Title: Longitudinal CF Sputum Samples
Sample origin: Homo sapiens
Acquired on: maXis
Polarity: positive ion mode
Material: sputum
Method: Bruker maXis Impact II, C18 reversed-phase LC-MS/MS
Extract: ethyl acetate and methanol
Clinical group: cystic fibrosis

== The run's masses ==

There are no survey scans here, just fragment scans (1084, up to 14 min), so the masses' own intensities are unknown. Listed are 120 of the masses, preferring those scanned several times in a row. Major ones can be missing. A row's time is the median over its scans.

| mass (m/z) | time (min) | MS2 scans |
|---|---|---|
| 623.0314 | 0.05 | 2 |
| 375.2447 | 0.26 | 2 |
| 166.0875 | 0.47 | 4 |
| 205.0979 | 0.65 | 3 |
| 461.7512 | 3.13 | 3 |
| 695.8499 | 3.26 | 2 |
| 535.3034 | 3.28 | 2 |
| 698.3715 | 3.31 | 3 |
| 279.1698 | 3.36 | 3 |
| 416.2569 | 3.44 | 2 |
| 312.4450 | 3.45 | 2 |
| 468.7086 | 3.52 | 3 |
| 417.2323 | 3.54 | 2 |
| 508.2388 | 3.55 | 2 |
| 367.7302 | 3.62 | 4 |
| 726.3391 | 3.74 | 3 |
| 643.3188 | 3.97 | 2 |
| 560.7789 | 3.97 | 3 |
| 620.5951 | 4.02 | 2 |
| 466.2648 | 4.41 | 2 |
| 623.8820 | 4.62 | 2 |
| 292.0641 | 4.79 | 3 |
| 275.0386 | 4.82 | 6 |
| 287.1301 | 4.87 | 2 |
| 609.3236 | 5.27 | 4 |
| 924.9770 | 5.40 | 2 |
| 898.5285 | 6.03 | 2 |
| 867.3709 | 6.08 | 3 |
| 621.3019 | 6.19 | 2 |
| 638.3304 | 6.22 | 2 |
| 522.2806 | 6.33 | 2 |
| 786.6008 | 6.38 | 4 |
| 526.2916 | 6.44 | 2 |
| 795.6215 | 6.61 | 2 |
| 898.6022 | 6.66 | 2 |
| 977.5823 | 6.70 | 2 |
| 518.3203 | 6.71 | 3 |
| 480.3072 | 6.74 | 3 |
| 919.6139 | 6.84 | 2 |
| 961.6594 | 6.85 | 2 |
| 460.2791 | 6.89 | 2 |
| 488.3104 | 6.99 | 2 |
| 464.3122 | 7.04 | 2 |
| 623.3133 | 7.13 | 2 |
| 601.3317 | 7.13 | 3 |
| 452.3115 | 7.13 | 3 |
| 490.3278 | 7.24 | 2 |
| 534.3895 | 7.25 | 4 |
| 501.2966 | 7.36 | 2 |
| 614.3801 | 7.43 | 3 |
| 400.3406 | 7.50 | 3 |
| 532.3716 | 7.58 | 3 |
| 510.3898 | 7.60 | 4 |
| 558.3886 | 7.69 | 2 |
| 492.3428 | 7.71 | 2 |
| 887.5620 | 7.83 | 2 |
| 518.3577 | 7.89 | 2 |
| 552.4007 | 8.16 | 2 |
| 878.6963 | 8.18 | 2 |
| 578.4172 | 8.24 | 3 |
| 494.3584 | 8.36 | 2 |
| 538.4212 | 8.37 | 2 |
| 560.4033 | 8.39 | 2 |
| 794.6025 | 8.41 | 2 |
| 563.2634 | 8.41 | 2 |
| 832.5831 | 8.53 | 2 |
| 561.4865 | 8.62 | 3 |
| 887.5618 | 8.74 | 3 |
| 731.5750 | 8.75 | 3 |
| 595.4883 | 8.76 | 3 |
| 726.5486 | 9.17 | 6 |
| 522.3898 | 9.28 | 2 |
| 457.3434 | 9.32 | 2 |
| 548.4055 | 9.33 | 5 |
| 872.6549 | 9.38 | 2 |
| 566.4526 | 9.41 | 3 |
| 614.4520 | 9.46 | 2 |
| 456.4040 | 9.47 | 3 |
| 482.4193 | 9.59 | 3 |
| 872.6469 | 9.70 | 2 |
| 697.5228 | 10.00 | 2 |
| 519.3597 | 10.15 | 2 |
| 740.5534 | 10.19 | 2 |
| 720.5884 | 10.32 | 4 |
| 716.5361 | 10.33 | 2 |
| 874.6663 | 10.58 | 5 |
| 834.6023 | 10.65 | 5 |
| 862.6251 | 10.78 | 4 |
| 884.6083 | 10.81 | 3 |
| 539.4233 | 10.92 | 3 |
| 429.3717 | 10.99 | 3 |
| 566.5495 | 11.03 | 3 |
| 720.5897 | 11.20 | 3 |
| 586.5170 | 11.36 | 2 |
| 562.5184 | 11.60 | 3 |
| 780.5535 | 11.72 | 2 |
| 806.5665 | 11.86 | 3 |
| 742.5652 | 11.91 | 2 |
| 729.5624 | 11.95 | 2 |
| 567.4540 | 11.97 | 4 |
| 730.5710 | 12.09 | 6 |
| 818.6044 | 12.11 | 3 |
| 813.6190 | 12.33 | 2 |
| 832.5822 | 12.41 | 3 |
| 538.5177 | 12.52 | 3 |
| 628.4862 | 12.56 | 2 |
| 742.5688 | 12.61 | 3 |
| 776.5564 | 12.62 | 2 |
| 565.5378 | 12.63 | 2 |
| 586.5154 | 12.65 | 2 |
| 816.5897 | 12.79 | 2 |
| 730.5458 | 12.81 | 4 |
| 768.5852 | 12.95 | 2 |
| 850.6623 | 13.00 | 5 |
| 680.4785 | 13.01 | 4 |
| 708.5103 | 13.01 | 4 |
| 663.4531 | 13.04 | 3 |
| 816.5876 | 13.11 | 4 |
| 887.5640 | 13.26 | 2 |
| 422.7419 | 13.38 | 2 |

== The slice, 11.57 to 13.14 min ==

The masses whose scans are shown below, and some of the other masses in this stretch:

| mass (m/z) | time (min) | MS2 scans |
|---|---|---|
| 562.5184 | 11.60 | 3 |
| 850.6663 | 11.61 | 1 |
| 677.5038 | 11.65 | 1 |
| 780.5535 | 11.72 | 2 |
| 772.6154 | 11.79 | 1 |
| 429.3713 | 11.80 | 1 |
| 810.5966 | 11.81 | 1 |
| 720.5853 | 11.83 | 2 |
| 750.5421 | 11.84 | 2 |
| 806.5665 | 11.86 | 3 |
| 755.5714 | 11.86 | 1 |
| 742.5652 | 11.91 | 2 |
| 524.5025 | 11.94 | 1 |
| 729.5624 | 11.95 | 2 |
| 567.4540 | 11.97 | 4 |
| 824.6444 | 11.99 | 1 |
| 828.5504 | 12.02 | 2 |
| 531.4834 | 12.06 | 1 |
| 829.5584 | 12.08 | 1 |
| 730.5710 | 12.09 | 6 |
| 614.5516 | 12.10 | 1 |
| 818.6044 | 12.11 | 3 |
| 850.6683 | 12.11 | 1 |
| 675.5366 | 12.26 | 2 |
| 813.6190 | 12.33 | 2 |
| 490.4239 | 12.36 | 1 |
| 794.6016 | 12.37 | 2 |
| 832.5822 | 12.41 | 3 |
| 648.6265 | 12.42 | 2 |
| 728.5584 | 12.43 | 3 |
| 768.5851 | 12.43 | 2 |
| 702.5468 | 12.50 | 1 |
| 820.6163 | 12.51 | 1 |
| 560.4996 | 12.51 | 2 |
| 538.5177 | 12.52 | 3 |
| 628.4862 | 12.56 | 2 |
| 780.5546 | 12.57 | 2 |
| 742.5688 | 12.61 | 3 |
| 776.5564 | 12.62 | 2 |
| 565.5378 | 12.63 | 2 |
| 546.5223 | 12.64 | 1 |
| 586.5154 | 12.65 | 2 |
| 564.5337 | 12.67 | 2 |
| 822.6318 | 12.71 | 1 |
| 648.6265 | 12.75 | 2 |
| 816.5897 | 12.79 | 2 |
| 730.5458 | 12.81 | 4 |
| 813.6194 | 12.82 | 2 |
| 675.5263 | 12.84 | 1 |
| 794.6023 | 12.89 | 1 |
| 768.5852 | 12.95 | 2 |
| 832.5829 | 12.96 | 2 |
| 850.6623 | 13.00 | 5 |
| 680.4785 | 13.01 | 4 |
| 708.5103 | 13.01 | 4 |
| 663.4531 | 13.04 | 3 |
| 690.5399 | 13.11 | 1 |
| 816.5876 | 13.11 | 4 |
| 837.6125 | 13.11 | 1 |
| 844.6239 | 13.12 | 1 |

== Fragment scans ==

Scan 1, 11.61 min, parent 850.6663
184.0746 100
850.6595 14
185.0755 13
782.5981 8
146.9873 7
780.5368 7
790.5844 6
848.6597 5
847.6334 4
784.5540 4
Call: [M+H]+ of PC O-42:5, C50H92NO7P. Confidence 1.00.

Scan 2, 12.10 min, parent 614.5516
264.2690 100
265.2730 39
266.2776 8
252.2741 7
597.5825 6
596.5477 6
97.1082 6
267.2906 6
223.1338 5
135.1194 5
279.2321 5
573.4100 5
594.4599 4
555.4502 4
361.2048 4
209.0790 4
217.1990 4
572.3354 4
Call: Assigned product ions: 279.2321 C18H31O2+, 264.2690 C18H34N+, 223.1338 C13H19O3+. Likely the lipid Cer 40:5;O2 (C40H71NO3, [M+H]+). Confidence 0.75.

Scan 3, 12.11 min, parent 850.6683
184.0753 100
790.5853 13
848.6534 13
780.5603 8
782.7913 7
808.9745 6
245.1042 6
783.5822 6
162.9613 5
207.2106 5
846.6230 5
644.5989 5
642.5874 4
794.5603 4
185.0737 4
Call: Assigned product ions: 644.5989 C42H78NO3+, 207.2106 C15H27+. Likely the lipid PC O-42:5 (C50H92NO7P, [M+H]+). Confidence 0.86.

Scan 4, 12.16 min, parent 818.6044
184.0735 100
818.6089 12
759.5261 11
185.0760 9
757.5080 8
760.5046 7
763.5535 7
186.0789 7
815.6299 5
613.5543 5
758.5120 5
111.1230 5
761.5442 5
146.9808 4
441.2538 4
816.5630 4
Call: Fragment formulas: 761.5442 C45H78O7P+, 759.5261 C45H76O7P+, 613.5543 C41H73O3+. Likely formula C48H84NO7P ([M+H]+, ion C48H85NO7P+). Confidence 0.84. Likely class: Glycerophospholipids.

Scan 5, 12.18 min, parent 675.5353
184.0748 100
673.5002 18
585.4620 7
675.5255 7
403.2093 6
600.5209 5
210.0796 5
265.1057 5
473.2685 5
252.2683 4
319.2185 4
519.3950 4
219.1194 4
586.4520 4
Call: Likely formula C37H75N2O6P ([M+H]+, ion C37H76N2O6P+). A better scan would help confirm this. Confidence 0.76.

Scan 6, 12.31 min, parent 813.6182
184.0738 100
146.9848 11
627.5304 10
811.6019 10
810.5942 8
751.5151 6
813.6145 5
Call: Tentatively the lipid PC 38:3 (C46H86NO8P, [M+H]+). What was isolated is the M+1 isotope of that ion. Confidence 0.64.

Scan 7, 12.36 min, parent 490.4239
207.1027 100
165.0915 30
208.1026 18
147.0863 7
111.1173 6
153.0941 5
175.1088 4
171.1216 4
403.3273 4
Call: [M+NH4]+ of C31H52O3; probably alpha-TOCHOPHERYL ACETATE, CC(=O)Oc1c(C)c(C)c2c(c1C)CCC(C)(CCCC(C)CCCC(C)CCCC(C)C)O2 or a near isomer. A better scan would help confirm this. Confidence 0.84.
Candidates for C31H52O3 [M+NH4]+, with the chance of each:
- 0.34 alpha-TOCHOPHERYL ACETATE, CC(=O)Oc1c(C)c(C)c2c(c1C)CCC(C)(CCCC(C)CCCC(C)CCCC(C)C)O2
- 0.16 C=C(CCCC(C)CCCC(C)CCCC(C)C)CCc1c(C)c(OC(C)=O)c(C)c(C)c1O
- 0.11 CCCCCCCCCCCCCCCCC1(C)CCc2c(C)c(OC(C)=O)c(C)c(C)c2O1
- 0.10 CC(=O)Oc1c(C)c(C)c2c(c1C)CCC(C)(CCCCC(C)CCCC(C)CCC(C)C)O2
- 0.04 CCC(C)CCCC(C)CCCC(C)CCC1(C)CCc2c(C)c(OC(C)=O)c(C)c(C)c2O1
- 0.25 something else

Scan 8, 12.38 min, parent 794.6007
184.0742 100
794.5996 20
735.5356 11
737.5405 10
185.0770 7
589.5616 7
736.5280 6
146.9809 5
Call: Likely formula C46H84NO7P ([M+H]+, ion C46H85NO7P+). A better scan would help confirm this. Confidence 0.88.

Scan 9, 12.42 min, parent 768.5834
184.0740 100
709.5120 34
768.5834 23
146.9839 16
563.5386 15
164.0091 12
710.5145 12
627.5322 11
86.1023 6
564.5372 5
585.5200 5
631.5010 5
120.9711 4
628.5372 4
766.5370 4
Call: Precursor loses C3H9N to 709.5120. Tentative composition C44H83NO7P+. A better scan would help confirm this. Confidence 0.80.

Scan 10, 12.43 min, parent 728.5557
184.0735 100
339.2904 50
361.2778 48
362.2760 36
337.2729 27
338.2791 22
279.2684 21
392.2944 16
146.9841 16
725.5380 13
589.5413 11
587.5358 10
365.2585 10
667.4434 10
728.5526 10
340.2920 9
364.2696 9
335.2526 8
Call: Fragment formulas: 339.2904 C21H39O3+, 337.2729 C21H37O3+. Tentative composition C41H79NO7P+. Confidence 0.65.

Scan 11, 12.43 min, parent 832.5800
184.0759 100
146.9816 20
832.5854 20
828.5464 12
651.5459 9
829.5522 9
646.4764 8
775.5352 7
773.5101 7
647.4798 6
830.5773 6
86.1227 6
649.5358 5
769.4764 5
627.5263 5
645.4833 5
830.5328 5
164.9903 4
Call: Fragment formulas: 773.5101 C45H74O8P+, 646.4764 C35H69NO7P+. Likely formula C48H82NO8P ([M+H]+, ion C48H83NO8P+). Confidence 0.75.

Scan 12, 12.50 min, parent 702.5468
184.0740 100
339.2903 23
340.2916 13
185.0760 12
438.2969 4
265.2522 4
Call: Fragments: 438.2969 C21H45NO6P+, 339.2903 C21H39O3+, 265.2522 C18H33O+. Tentative composition C39H77NO7P+. Confidence 0.79.

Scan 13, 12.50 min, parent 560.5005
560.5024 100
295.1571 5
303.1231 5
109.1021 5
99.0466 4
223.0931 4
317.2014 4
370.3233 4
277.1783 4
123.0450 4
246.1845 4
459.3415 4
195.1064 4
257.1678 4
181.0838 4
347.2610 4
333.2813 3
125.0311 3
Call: Ion formula C34H67NNaO3+; adduct and structure open. This ion alone may not settle the call.

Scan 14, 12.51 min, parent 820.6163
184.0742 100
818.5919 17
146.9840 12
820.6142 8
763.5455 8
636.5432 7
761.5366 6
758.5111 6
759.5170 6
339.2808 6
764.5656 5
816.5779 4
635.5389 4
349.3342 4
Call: Fragment formulas: 636.5432 C39H75NO3P+, 146.9840 C4H4O4P+. Tentative composition C48H87NO7P+. Confidence 0.58.

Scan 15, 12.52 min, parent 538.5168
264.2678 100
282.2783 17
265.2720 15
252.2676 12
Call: Assigned product ions: 282.2783 C18H36NO+, 264.2678 C18H34N+, 252.2676 C17H34N+. [M+H]+ of Cer 18:1;O2/16:0, C34H67NO3 (rule-based lipid annotation).

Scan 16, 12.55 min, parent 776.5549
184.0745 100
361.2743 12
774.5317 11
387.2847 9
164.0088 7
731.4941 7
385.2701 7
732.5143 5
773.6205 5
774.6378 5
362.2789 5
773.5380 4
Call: Fragment formulas: 731.4941 C43H72O7P+, 361.2743 C23H37O3+. Tentative composition C45H79NO7P+. Confidence 0.64.

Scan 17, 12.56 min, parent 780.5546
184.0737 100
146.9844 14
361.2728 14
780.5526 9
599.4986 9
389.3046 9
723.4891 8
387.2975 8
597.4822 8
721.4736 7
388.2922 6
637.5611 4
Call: Assigned ions: 723.4891 C41H72O8P+, 389.3046 C25H41O3+, 361.2728 C23H37O3+, 146.9844 C4H4O4P+. Likely the lipid PC 36:5 (C44H78NO8P, [M+H]+). Confidence 0.89.

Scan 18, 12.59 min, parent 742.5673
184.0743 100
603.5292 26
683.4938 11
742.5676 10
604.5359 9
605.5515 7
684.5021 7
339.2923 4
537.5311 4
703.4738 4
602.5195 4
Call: Precursor loses C3H9N to 683.4938. Likely formula C42H80NO7P ([M+H]+, ion C42H81NO7P+). Confidence 0.89.

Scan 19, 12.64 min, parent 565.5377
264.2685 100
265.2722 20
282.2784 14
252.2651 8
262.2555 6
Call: Tentatively the lipid Cer 36:2;O2 (C36H69NO3, [M+H]+). What was isolated is the M+1 isotope of that ion. Confidence 0.67.

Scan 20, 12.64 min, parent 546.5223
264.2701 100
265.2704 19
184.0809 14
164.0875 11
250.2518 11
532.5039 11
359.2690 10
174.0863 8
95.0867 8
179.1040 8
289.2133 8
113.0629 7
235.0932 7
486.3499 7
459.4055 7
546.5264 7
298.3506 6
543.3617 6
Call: Assigned product ions: 264.2701 C18H34N+, 250.2518 C17H32N+. ceramide; Cer 18:1;O2/18:1; C36H69NO3; [M+H-H2O]+.

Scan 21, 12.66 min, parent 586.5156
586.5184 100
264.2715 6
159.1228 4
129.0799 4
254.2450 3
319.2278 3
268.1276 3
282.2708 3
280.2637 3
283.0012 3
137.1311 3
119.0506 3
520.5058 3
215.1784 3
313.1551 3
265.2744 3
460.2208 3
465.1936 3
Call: Tentative composition C38H68NO3+. A better scan would help confirm this.

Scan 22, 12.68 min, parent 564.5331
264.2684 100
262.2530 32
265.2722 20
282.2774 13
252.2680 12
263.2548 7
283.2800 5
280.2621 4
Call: Elutes with scan 20, and together they fit one molecule, C36H69NO3, as [M+H-H2O]+ there and [M+H]+ here. Fragment formulas: 264.2684 C18H34N+, 262.2530 C18H32N+. Lipid: Cer 36:2;O2 (C36H69NO3, [M+H]+).

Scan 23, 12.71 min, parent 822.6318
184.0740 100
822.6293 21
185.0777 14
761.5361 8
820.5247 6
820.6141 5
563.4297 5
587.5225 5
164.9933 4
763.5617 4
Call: Likely the lipid PC O-40:5 (C48H88NO7P, [M+H]+). A better scan would help confirm this. Confidence 0.83.

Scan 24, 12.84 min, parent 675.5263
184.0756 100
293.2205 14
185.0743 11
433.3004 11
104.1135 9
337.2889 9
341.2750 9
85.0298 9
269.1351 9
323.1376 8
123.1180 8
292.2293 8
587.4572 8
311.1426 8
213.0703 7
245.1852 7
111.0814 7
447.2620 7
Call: Low-mass fragments fit 123.1180 C9H15+, 111.0814 C7H11O+. No formula scored well. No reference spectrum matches.

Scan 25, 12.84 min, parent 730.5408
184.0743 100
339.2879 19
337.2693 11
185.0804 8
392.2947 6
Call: Likely formula C40H76NO8P ([M+H]+, ion C40H77NO8P+). Confidence 0.89.

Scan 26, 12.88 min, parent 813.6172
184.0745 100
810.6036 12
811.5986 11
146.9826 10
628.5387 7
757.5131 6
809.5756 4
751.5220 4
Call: Likely the lipid PC 38:3 (C46H86NO8P, [M+H]+). What was isolated is the M+1 isotope of that ion. Confidence 0.84.

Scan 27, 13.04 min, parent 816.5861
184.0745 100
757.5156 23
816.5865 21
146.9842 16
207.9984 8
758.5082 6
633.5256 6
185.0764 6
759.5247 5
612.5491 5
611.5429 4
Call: Ion formula C46H84NNaO7P+; adduct and structure open. This ion alone may not settle the call. Confidence 0.96.

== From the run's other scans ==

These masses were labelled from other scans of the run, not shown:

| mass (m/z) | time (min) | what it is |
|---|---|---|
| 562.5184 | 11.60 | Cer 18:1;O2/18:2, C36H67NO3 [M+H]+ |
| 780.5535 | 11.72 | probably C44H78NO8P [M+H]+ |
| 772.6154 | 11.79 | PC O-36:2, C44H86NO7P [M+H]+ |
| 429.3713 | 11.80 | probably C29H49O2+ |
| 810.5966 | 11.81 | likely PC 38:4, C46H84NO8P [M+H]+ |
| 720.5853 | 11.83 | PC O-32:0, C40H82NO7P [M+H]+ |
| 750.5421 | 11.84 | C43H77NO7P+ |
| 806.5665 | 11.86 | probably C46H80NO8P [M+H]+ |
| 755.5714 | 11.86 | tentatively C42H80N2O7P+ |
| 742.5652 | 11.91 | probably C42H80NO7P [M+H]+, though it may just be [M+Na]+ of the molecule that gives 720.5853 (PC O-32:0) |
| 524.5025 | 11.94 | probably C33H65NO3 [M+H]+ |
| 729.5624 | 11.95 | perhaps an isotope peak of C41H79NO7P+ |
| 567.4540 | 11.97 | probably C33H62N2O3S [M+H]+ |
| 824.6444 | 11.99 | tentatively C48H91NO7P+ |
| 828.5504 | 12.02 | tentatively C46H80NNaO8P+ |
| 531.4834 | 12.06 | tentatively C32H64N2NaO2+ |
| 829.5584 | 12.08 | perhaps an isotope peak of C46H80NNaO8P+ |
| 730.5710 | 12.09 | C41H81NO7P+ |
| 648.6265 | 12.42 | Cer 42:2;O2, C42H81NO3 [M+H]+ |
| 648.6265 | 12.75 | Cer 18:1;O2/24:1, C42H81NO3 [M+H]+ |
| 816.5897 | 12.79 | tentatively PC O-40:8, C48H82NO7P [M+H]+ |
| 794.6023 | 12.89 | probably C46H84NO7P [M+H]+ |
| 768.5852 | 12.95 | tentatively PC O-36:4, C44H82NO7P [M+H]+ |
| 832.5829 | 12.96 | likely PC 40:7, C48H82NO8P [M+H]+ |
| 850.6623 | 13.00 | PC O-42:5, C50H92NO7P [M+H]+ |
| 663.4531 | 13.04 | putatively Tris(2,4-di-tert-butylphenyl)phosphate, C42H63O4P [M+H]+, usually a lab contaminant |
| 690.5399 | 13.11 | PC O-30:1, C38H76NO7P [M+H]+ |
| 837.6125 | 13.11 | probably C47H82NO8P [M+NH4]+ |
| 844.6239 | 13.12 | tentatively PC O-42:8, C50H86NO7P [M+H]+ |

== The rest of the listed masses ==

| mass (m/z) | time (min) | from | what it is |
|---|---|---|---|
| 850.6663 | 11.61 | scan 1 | PC O-42:5, C50H92NO7P [M+H]+ |
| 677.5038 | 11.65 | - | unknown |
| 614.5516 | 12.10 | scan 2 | likely Cer 40:5;O2, C40H71NO3 [M+H]+ |
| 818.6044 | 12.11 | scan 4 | probably C48H84NO7P [M+H]+ |
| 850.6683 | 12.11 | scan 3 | likely PC O-42:5, C50H92NO7P [M+H]+ |
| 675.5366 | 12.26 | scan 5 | probably C37H75N2O6P [M+H]+ |
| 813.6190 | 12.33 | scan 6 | perhaps an isotope peak of C46H87NO8P+ |
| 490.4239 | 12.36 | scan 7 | likely alpha-TOCHOPHERYL ACETATE or an isomer, C31H52O3 [M+NH4]+ |
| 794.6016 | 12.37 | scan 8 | probably C46H84NO7P [M+H]+ |
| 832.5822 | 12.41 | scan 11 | probably C48H82NO8P [M+H]+ |
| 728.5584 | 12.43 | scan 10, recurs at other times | tentatively C41H79NO7P+ (perhaps background, or a peak's tail) |
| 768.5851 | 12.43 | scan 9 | tentatively C44H83NO7P+ |
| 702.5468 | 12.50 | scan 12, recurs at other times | tentatively C39H77NO7P+ (perhaps background, or a peak's tail) |
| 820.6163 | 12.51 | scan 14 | tentatively C48H87NO7P+ |
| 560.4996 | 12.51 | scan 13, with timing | probably [M+Na]+ of the molecule that gives 538.5177 (Cer 18:1;O2/16:0) |
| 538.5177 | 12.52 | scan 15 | Cer 18:1;O2/16:0, C34H67NO3 [M+H]+ |
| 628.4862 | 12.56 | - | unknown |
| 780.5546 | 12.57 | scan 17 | likely PC 36:5, C44H78NO8P [M+H]+ |
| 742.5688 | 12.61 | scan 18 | probably C42H80NO7P [M+H]+ |
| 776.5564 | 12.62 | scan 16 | tentatively C45H79NO7P+ |
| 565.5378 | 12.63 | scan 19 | perhaps an isotope peak of C36H70NO3+ |
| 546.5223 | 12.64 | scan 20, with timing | probably [M+H-H2O]+ of the molecule that gives 564.5337 (Cer 36:2;O2) |
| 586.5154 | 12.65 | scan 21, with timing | tentatively C38H68NO3+, though it may just be [M+Na]+ of the molecule that gives 564.5337 (Cer 36:2;O2) |
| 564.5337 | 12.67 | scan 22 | Cer 36:2;O2, C36H69NO3 [M+H]+ |
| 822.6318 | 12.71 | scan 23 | likely PC O-40:5, C48H88NO7P [M+H]+ |
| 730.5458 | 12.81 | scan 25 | probably C40H76NO8P [M+H]+ |
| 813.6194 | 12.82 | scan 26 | perhaps an isotope peak of C46H87NO8P+ |
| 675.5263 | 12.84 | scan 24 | unknown |
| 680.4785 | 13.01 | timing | probably [M+NH4]+ of the molecule that gives 663.4531 (putatively Tris(2,4-di-tert-butylphenyl)phosphate), usually a lab contaminant |
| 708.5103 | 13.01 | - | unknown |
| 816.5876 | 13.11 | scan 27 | probably C46H84NNaO7P+ |

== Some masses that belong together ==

- At 12.52 min, 2 masses probably come from one molecule, Cer 18:1;O2/16:0 (C34H67NO3): 538.5177 [M+H]+ and 560.4996 [M+Na]+.
- At 12.67 min, 2 masses probably come from one molecule, Cer 36:2;O2 (C36H69NO3): 564.5337 [M+H]+ and 546.5223 [M+H-H2O]+.
- At 13.04 min, 2 masses probably come from one molecule, putatively Tris(2,4-di-tert-butylphenyl)phosphate (C42H63O4P), usually a lab contaminant: 663.4531 [M+H]+ and 680.4785 [M+NH4]+.